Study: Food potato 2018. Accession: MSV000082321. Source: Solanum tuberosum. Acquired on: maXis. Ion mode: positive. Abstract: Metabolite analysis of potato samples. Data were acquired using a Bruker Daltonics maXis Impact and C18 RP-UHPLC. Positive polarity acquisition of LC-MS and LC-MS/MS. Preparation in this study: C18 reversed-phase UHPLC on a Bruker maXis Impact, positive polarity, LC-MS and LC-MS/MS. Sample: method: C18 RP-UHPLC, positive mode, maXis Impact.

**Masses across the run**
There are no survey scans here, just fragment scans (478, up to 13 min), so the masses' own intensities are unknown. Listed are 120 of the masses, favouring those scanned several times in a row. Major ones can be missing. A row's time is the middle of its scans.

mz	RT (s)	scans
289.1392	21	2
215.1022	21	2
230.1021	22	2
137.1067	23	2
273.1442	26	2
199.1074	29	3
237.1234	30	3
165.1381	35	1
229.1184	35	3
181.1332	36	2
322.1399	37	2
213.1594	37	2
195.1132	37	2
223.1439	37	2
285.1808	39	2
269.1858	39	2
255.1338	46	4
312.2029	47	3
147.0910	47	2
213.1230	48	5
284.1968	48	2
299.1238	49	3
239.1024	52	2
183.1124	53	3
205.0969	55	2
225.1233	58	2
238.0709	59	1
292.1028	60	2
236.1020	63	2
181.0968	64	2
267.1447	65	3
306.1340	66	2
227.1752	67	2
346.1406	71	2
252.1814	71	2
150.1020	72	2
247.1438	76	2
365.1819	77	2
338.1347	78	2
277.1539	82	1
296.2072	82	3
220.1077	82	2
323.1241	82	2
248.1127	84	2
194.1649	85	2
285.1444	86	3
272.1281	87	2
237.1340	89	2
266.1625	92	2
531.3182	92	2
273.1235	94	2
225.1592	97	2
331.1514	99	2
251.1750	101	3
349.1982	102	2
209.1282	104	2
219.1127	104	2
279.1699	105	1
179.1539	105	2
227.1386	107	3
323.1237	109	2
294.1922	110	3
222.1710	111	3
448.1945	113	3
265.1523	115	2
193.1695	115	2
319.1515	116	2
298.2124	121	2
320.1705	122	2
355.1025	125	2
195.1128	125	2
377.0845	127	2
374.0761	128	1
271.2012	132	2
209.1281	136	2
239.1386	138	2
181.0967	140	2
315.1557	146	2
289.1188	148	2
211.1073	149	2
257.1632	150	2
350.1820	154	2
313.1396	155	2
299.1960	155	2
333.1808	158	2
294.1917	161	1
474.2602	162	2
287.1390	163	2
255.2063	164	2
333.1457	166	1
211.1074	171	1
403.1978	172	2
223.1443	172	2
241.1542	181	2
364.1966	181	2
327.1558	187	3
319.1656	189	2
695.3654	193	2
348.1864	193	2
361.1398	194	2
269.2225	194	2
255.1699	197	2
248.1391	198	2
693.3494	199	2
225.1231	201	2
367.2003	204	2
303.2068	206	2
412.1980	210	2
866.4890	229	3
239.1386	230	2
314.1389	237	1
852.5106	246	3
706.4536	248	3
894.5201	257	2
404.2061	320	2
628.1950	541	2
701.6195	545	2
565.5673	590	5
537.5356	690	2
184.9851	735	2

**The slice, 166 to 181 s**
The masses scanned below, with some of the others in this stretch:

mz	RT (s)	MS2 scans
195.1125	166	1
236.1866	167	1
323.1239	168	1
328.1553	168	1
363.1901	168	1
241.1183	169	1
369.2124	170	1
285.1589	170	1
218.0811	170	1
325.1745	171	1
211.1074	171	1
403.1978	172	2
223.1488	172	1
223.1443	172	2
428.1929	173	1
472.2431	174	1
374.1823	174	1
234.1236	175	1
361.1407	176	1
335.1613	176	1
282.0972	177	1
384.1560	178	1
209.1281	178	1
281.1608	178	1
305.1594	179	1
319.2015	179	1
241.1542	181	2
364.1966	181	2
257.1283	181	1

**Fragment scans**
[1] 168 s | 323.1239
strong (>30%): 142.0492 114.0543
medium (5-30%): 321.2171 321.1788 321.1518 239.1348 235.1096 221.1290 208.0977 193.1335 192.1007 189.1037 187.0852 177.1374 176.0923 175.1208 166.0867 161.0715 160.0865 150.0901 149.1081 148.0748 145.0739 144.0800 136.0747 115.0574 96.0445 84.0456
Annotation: C15H19N2O6+; most likely C15H18N2O6 as [M+H]+. No structure assigned. Confidence 0.85. Likely class: Carboxylic acids and derivatives.
Peak formulas, by exact mass:
  84.0456 C4H6NO+
  96.0445 C5H6NO+
  114.0543 C5H8NO2+
  136.0747 C8H10NO+ (C7H9NO5 lost)
  142.0492 C6H8NO3+ (C9H11NO3 lost)
  144.0800 C10H10N+ (C5H9NO6 lost)
  148.0748 C9H10NO+ (C6H9NO5 lost)
  150.0901 C9H12NO+ (C6H7NO5 lost)
  161.0715 C9H9N2O+ (C6H10O5 lost)
  166.0867 C9H12NO2+ (C6H7NO4 lost)
  175.1208 C11H15N2+ (C4H4O6 lost)
  176.0923 C7H14NO4+ (C8H5NO2 lost)
  177.1374 C11H17N2+ (C4H2O6 lost)
  187.0852 C11H11N2O+ (C4H8O5 lost)
  192.1007 C11H14NO2+ (C4H5NO4 lost)
  193.1335 C11H17N2O+ (C4H2O5 lost)
  208.0977 C11H14NO3+ (C4H5NO3 lost)
  221.1290 C12H17N2O2+ (C3H2O4 lost)

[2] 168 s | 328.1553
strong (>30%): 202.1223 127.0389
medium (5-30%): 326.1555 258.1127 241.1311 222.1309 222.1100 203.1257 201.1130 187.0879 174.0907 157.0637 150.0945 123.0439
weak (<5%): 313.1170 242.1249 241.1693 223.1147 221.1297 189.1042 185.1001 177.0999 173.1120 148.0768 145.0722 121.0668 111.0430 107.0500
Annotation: C19H22NO4+; most likely C19H21NO4 as [M+H]+. No structure assigned. Confidence 0.72.
Peak formulas, by exact mass:
  107.0500 C7H7O+
  111.0430 C6H7O2+
  123.0439 C7H7O2+
  127.0389 C6H7O3+
  148.0768 C9H10NO+ (C10H12O3 lost)
  157.0637 C11H9O+ (C8H13NO3 lost)
  174.0907 C11H12NO+ (C8H10O3 lost)
  201.1130 C10H17O4+ (C9H5N lost)
  202.1223 C13H16NO+ (C6H6O3 lost)
  221.1297 C17H17+ (C2H5NO4 lost)
  222.1100 C12H16NO3+ (C7H6O lost)
  258.1127 C15H16NO3+ (C4H6O lost)

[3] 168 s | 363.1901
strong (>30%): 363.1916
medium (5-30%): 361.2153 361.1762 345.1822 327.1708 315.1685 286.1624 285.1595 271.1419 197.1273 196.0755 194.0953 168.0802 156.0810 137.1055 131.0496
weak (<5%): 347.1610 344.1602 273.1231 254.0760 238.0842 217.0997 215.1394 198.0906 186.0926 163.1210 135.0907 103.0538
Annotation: Tentative composition C19H27N2O5+. Confidence 0.57.
Peak formulas, by exact mass:
  103.0538 C8H7+
  131.0496 C9H7O+
  137.1055 C8H13N2+
  156.0810 C11H10N+
  163.1210 C10H15N2+
  168.0802 C12H10N+ (C7H17NO5 lost)
  194.0953 C14H12N+
  196.0755 C13H10NO+
  197.1273 C10H17N2O2+ (C9H10O3 lost)
  198.0906 C13H12NO+ (C6H15NO4 lost)
  215.1394 C10H19N2O3+ (C9H8O2 lost)
  217.0997 C17H13+
  271.1419 C16H19N2O2+ (C3H8O3 lost)
  273.1231 C15H17N2O3+ (C4H10O2 lost)
  285.1595 C17H21N2O2+ (C2H6O3 lost)
  315.1685 C18H23N2O3+ (CH4O2 lost)
  327.1708 C19H23N2O3+ (2 H2O lost)
  345.1822 C19H25N2O4+ (H2O lost)
  347.1610 C18H23N2O5+ (CH4 lost)
  363.1916 precursor

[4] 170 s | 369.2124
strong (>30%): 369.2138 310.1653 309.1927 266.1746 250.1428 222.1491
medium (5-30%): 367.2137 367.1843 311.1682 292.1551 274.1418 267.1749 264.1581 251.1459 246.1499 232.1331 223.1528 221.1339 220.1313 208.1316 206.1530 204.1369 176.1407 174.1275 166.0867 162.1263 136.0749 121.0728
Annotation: Losses from the precursor: C2H4O2 to 309.1927. By mass alone: 174.1275 C12H16N+.

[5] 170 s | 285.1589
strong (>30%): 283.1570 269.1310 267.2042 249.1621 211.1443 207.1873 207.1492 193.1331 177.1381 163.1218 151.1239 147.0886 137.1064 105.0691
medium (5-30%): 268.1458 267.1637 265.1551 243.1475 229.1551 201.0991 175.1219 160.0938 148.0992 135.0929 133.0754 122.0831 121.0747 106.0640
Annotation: Tentative composition C17H21N2O2+. Confidence 0.69.
Peak formulas, by exact mass:
  105.0691 C8H9+ (C9H12N2O2 lost)
  106.0640 C7H8N+ (C10H13NO2 lost)
  121.0747 C7H9N2+ (C10H12O2 lost)
  133.0754 C8H9N2+ (C9H12O2 lost)
  137.1064 C8H13N2+ (C9H8O2 lost)
  151.1239 C9H15N2+ (C8H6O2 lost)
  163.1218 C10H15N2+ (C7H6O2 lost)
  175.1219 C11H15N2+ (C6H6O2 lost)
  177.1381 C11H17N2+ (C6H4O2 lost)
  193.1331 C11H17N2O+ (C6H4O lost)
  243.1475 C15H19N2O+ (C2H2O lost)
Ranked candidates for C17H20N2O2 [M+H]+:
  tropicamide, CCN(Cc1ccncc1)C(=O)C(CO)c1ccccc1 (0.10)
  not listed (0.90)

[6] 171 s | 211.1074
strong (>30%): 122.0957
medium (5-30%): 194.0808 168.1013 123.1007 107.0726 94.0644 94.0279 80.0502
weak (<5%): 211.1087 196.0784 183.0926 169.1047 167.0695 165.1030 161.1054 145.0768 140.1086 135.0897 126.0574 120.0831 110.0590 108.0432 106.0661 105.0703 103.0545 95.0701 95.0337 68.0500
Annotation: C10H15N2O3+; most likely C10H14N2O3 as [M+H]+. No structure assigned. Confidence 0.95. Likely class: Carboxylic acids and derivatives.
Peak formulas, by exact mass:
  68.0500 C4H6N+ (C6H9NO3 lost)
  80.0502 C5H6N+ (C5H9NO3 lost)
  94.0279 C5H4NO+ (C5H11NO2 lost)
  94.0644 C6H8N+ (C4H7NO3 lost)
  105.0703 C8H9+ (C2H6N2O3 lost)
  122.0957 C8H12N+ (C2H3NO3 lost)
  168.1013 C9H14NO2+ (HNCO lost)
  194.0808 C10H12NO3+ (NH3 lost)
  211.1087 precursor

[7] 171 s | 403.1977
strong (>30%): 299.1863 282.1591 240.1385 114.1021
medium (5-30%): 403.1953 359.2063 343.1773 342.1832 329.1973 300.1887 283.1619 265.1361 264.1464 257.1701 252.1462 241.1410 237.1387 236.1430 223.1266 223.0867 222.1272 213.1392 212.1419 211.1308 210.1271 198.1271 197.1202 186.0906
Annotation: Losses from the precursor: CO2 to 359.2063, C2H4O2 to 343.1773. Formula candidates: C20H27N4O5+ 0.21.

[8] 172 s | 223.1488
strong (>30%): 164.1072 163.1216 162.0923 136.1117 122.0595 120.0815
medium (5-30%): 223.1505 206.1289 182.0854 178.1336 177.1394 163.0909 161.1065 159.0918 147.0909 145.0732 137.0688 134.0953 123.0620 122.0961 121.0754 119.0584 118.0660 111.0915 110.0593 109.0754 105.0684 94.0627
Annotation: No confident match or formula.

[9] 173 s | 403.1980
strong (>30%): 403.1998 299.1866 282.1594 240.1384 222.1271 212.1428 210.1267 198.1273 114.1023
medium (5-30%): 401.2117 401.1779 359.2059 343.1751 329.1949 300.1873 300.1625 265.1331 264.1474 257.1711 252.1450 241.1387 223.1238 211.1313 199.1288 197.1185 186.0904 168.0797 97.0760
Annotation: Losses from the precursor: CO2 to 359.2059, C2H4O2 to 343.1751, C2H2O3 to 329.1949. By mass alone: 97.0760 C5H9N2+. Formula candidates: C20H27N4O5+ 0.23.

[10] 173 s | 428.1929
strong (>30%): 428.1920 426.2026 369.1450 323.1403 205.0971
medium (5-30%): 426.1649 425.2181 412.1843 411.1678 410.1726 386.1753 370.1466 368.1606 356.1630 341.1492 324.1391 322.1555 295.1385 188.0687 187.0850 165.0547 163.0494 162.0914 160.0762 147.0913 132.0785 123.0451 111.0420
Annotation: Tentative composition C21H26N5O5+. Confidence 0.59.
Peak formulas, by exact mass:
  123.0451 C7H7O2+
  160.0762 C10H10NO+
  162.0914 C10H12NO+
  163.0494 C8H7N2O2+
  165.0547 C9H9O3+
  187.0850 C11H11N2O+
  205.0971 C11H13N2O2+
  295.1385 C13H19N4O4+ (C8H7NO lost)
  322.1555 C19H20N3O2+ (C2H6N2O3 lost)
  323.1403 C19H19N2O3+ (C2H7N3O2 lost)
  341.1492 C19H21N2O4+ (C2H5N3O lost)
  368.1606 C20H22N3O4+ (CH4N2O lost)
  369.1450 C20H21N2O5+ (CH5N3 lost)
  411.1678 C21H23N4O5+ (NH3 lost)
  428.1920 precursor

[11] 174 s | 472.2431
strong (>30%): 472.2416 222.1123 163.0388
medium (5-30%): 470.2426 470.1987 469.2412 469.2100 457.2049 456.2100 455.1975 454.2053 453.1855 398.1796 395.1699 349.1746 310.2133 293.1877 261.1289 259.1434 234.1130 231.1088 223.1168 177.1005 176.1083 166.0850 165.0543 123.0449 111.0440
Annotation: C25H34N3O6+; most likely C25H33N3O6 as [M+H]+. No structure assigned. Confidence 0.83.
Peak formulas, by exact mass:
  111.0440 C6H7O2+
  123.0449 C7H7O2+
  163.0388 C9H7O3+
  165.0543 C9H9O3+
  166.0850 C9H12NO2+
  177.1005 C10H13N2O+
  222.1123 C12H16NO3+
  234.1130 C13H16NO3+
  259.1434 C15H19N2O2+
  261.1289 C19H17O+
  349.1746 C18H25N2O5+ (C7H9NO lost)
  456.2100 C24H30N3O6+ (CH4 lost)
  472.2416 precursor
Ranked candidates for C25H33N3O6 [M+H]+:
  O=C(C=Cc1ccc(O)c(O)c1)NCCCCNCCCNC(=O)CCc1ccc(O)c(O)c1 (0.38)
  O=C(C=Cc1ccc(O)c(O)c1)NCCCNCCCCNC(=O)CCc1ccc(O)c(O)c1 (0.10)
  not listed (0.52)

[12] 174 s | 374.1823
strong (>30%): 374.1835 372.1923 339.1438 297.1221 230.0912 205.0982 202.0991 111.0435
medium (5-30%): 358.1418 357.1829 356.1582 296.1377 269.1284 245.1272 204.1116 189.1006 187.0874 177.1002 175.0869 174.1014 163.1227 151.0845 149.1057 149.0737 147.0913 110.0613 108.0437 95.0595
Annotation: Tentative composition C18H24N5O4+. Confidence 0.65.
Peak formulas, by exact mass:
  95.0595 C5H7N2+
  108.0437 C6H6NO+
  111.0435 C6H7O2+
  163.1227 C10H15N2+
  174.1014 C10H12N3+
  175.0869 C10H11N2O+ (C8H13N3O3 lost)
  187.0874 C11H11N2O+ (C7H13N3O3 lost)
  189.1006 C11H13N2O+ (C7H11N3O3 lost)
  204.1116 C11H14N3O+ (C7H10N2O3 lost)
  205.0982 C11H13N2O2+ (C7H11N3O2 lost)
  230.0912 C12H12N3O2+ (C6H12N2O2 lost)
  245.1272 C14H17N2O2+ (C4H7N3O2 lost)
  269.1284 C16H17N2O2+ (C2H7N3O2 lost)
  296.1377 C17H18N3O2+ (CH6N2O2 lost)
  297.1221 C17H17N2O3+ (CH7N3O lost)
  339.1438 C18H19N4O3+ (H2O + NH3 lost)
  374.1835 precursor

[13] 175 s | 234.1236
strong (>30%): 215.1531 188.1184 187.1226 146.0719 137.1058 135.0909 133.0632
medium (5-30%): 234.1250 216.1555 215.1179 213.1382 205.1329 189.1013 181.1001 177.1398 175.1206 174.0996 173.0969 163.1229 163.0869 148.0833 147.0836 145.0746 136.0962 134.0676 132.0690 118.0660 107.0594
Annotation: Tentative composition C12H16N3O2+. Confidence 0.71.
Peak formulas, by exact mass:
  107.0594 C6H7N2+ (C6H9NO2 lost)
  118.0660 C8H8N+ (C4H8N2O2 lost)
  137.1058 C8H13N2+ (C4H3NO2 lost)
  145.0746 C9H9N2+ (C3H7NO2 lost)
  163.0869 C9H11N2O+ (C3H5NO lost)
  163.1229 C10H15N2+ (C2HNO2 lost)
  188.1184 C11H14N3+ (CH2O2 lost)
  189.1013 C11H13N2O+ (CH3NO lost)
  234.1250 precursor
Ranked candidates for C12H15N3O2 [M+H]+:
  CC(C)C(Nc1nc2ccccc2[nH]1)C(=O)O (in silico) (0.10)
  not listed (0.90)

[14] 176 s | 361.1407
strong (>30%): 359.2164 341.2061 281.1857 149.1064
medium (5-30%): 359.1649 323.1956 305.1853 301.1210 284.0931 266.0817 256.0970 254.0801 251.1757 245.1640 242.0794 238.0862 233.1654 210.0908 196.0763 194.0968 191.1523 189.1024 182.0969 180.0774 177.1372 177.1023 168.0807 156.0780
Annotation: Tentative composition C18H21N2O6+. A better scan would help confirm this. Confidence 0.68.
Peak formulas, by exact mass:
  168.0807 C12H10N+ (C6H11NO6 lost)
  177.1023 C10H13N2O+ (C8H8O5 lost)
  177.1372 C11H17N2+ (C7H4O6 lost)
  182.0969 C13H12N+ (C5H9NO6 lost)
  189.1024 C11H13N2O+ (C7H8O5 lost)
  194.0968 C14H12N+ (C4H9NO6 lost)
  196.0763 C13H10NO+ (C5H11NO5 lost)
  210.0908 C14H12NO+ (C4H9NO5 lost)
  238.0862 C15H12NO2+ (C3H9NO4 lost)
  242.0794 C14H12NO3+ (C4H9NO3 lost)
  245.1640 C15H21N2O+ (C3O5 lost)
  254.0801 C15H12NO3+ (C3H9NO3 lost)
  256.0970 C15H14NO3+ (C3H7NO3 lost)
  266.0817 C16H12NO3+
  284.0931 C16H14NO4+ (C2H7NO2 lost)

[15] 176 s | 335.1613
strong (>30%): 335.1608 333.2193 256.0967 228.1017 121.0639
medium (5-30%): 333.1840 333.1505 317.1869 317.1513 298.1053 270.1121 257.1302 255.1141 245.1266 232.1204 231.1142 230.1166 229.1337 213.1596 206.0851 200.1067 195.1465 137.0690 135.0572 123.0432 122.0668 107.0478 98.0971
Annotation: Losses from the precursor: H2O to 317.1513. By mass alone: 98.0971 C6H12N+.

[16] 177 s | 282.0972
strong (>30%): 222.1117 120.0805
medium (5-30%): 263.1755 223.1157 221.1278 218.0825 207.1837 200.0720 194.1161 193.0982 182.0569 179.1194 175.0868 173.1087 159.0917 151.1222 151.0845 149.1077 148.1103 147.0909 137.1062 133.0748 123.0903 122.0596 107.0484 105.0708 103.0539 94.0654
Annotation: C13H16NO6+; most likely C13H15NO6 as [M+H]+. No structure assigned. Confidence 0.90. Likely class: Carboxylic acids and derivatives. A better scan would help confirm this.
Peak formulas, by exact mass:
  94.0654 C6H8N+ (C7H8O6 lost)
  103.0539 C8H7+ (C5H9NO6 lost)
  105.0708 C8H9+ (C5H7NO6 lost)
  107.0484 C7H7O+ (C6H9NO5 lost)
  120.0805 C8H10N+ (C5H6O6 lost)
  122.0596 C7H8NO+ (C6H8O5 lost)
  148.1103 C10H14N+ (C3H2O6 lost)
  194.1161 C11H16NO2+ (C2O4 lost)
  218.0825 C12H12NO3+ (CH2O2 + H2O lost)
Ranked candidates for C13H15NO6 [M+H]+:
  O=C(O)CC(O)C(=O)NC(Cc1ccccc1)C(=O)O (in silico) (0.11)
  O=C(CC(O)C(=O)O)NC(Cc1ccccc1)C(=O)O (in silico) (0.06)
  not listed (0.83)

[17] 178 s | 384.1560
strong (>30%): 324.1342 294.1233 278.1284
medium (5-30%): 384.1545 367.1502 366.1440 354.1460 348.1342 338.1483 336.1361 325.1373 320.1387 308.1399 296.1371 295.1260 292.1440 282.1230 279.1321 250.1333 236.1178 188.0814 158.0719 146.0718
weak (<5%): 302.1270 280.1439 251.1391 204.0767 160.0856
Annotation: Tentative composition C20H22N3O5+. Confidence 0.59.
Peak formulas, by exact mass:
  146.0718 C8H8N3+
  160.0856 C9H10N3+
  188.0814 C10H10N3O+ (C10H12O4 lost)
  204.0767 C10H10N3O2+ (C10H12O3 lost)
  236.1178 C15H14N3+ (C5H8O5 lost)
  250.1333 C16H16N3+ (C4H6O5 lost)
  278.1284 C17H16N3O+ (C3H6O4 lost)
  280.1439 C17H18N3O+ (C3H4O4 lost)
  282.1230 C16H16N3O2+ (C4H6O3 lost)
  292.1440 C18H18N3O+ (C2H4O4 lost)
  294.1233 C17H16N3O2+ (C3H6O3 lost)
  296.1371 C17H18N3O2+ (C3H4O3 lost)
  302.1270 C19H16N3O+
  308.1399 C18H18N3O2+ (C2H4O3 lost)
  320.1387 C19H18N3O2+ (CH2O2 + H2O lost)
  324.1342 C18H18N3O3+ (C2H4O2 lost)
  336.1361 C19H18N3O3+ (CH4O2 lost)
  338.1483 C19H20N3O3+ (CH2O2 lost)
  348.1342 C20H18N3O3+ (2 H2O lost)
  354.1460 C19H20N3O4+ (CH2O lost)
  366.1440 C20H20N3O4+ (H2O lost)
  384.1545 precursor

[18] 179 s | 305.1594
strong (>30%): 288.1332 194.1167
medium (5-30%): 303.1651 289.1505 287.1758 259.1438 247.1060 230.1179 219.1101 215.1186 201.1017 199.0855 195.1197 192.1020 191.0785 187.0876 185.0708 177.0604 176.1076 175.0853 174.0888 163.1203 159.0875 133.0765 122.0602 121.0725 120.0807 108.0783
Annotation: Losses from the precursor: NH3 to 288.1332. Formula candidates: C15H21N4O3+ 0.76. The first would be C15H20N4O3 as [M+H]+. Assuming C15H21N4O3+: assigned product ions: 288.1332 C15H18N3O3+, 247.1060 C13H15N2O3+, 230.1179 C14H16NO2+, 219.1101 C12H15N2O2+, 215.1186 C13H15N2O+, 201.1017 C12H13N2O+, 199.0855 C12H11N2O+, 194.1167 C11H16NO2+, 192.1020 C11H14NO2+, 187.0876 C11H11N2O+, 185.0708 C11H9N2O+, 176.1076 C11H14NO+, 175.0853 C10H11N2O+, 159.0875 C5H11N4O2+, 133.0765 C8H9N2+, 122.0602 C7H8NO+, 120.0807 C8H10N+.

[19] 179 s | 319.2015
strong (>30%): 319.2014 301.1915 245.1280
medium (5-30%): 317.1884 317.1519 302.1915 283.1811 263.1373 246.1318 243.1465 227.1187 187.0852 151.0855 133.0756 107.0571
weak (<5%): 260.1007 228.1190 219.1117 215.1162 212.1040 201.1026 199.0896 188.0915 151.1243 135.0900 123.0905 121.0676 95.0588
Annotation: C18H27N2O3+; most likely C18H26N2O3 as [M+H]+. No structure assigned. Confidence 0.94.
Peak formulas, by exact mass:
  95.0588 C5H7N2+
  123.0905 C7H11N2+ (C11H16O3 lost)
  133.0756 C8H9N2+ (C10H18O3 lost)
  151.0855 C8H11N2O+ (C10H16O2 lost)
  187.0852 C11H11N2O+ (C7H16O2 lost)
  201.1026 C12H13N2O+ (C6H14O2 lost)
  215.1162 C13H15N2O+ (C5H12O2 lost)
  219.1117 C12H15N2O2+ (C6H12O lost)
  243.1465 C15H19N2O+ (C3H8O2 lost)
  245.1280 C14H17N2O2+ (C4H10O lost)
  263.1373 C14H19N2O3+ (C4H8 lost)
  283.1811 C18H23N2O+ (2 H2O lost)
  301.1915 C18H25N2O2+ (H2O lost)
  319.2014 precursor

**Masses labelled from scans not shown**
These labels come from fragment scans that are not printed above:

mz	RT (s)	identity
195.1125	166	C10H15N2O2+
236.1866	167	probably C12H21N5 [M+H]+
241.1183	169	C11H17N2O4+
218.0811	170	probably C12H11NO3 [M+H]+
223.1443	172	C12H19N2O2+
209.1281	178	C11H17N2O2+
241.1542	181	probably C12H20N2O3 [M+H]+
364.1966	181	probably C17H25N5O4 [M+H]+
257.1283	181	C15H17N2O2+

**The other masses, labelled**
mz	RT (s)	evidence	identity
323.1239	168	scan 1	probably C15H18N2O6 [M+H]+
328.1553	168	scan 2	probably C19H21NO4 [M+H]+
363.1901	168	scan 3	tentatively C19H27N2O5+
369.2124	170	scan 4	no label
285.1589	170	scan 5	tentatively C17H21N2O2+
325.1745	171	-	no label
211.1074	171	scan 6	probably C10H14N2O3 [M+H]+
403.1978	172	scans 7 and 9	no label
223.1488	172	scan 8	no label
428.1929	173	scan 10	tentatively C21H26N5O5+
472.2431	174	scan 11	probably C25H33N3O6 [M+H]+
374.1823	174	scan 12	tentatively C18H24N5O4+
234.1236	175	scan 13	tentatively C12H16N3O2+
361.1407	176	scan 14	tentatively C18H21N2O6+
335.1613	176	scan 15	no label
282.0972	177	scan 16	probably C13H15NO6 [M+H]+
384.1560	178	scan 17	tentatively C20H22N3O5+
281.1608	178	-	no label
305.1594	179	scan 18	no label
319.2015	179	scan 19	probably C18H26N2O3 [M+H]+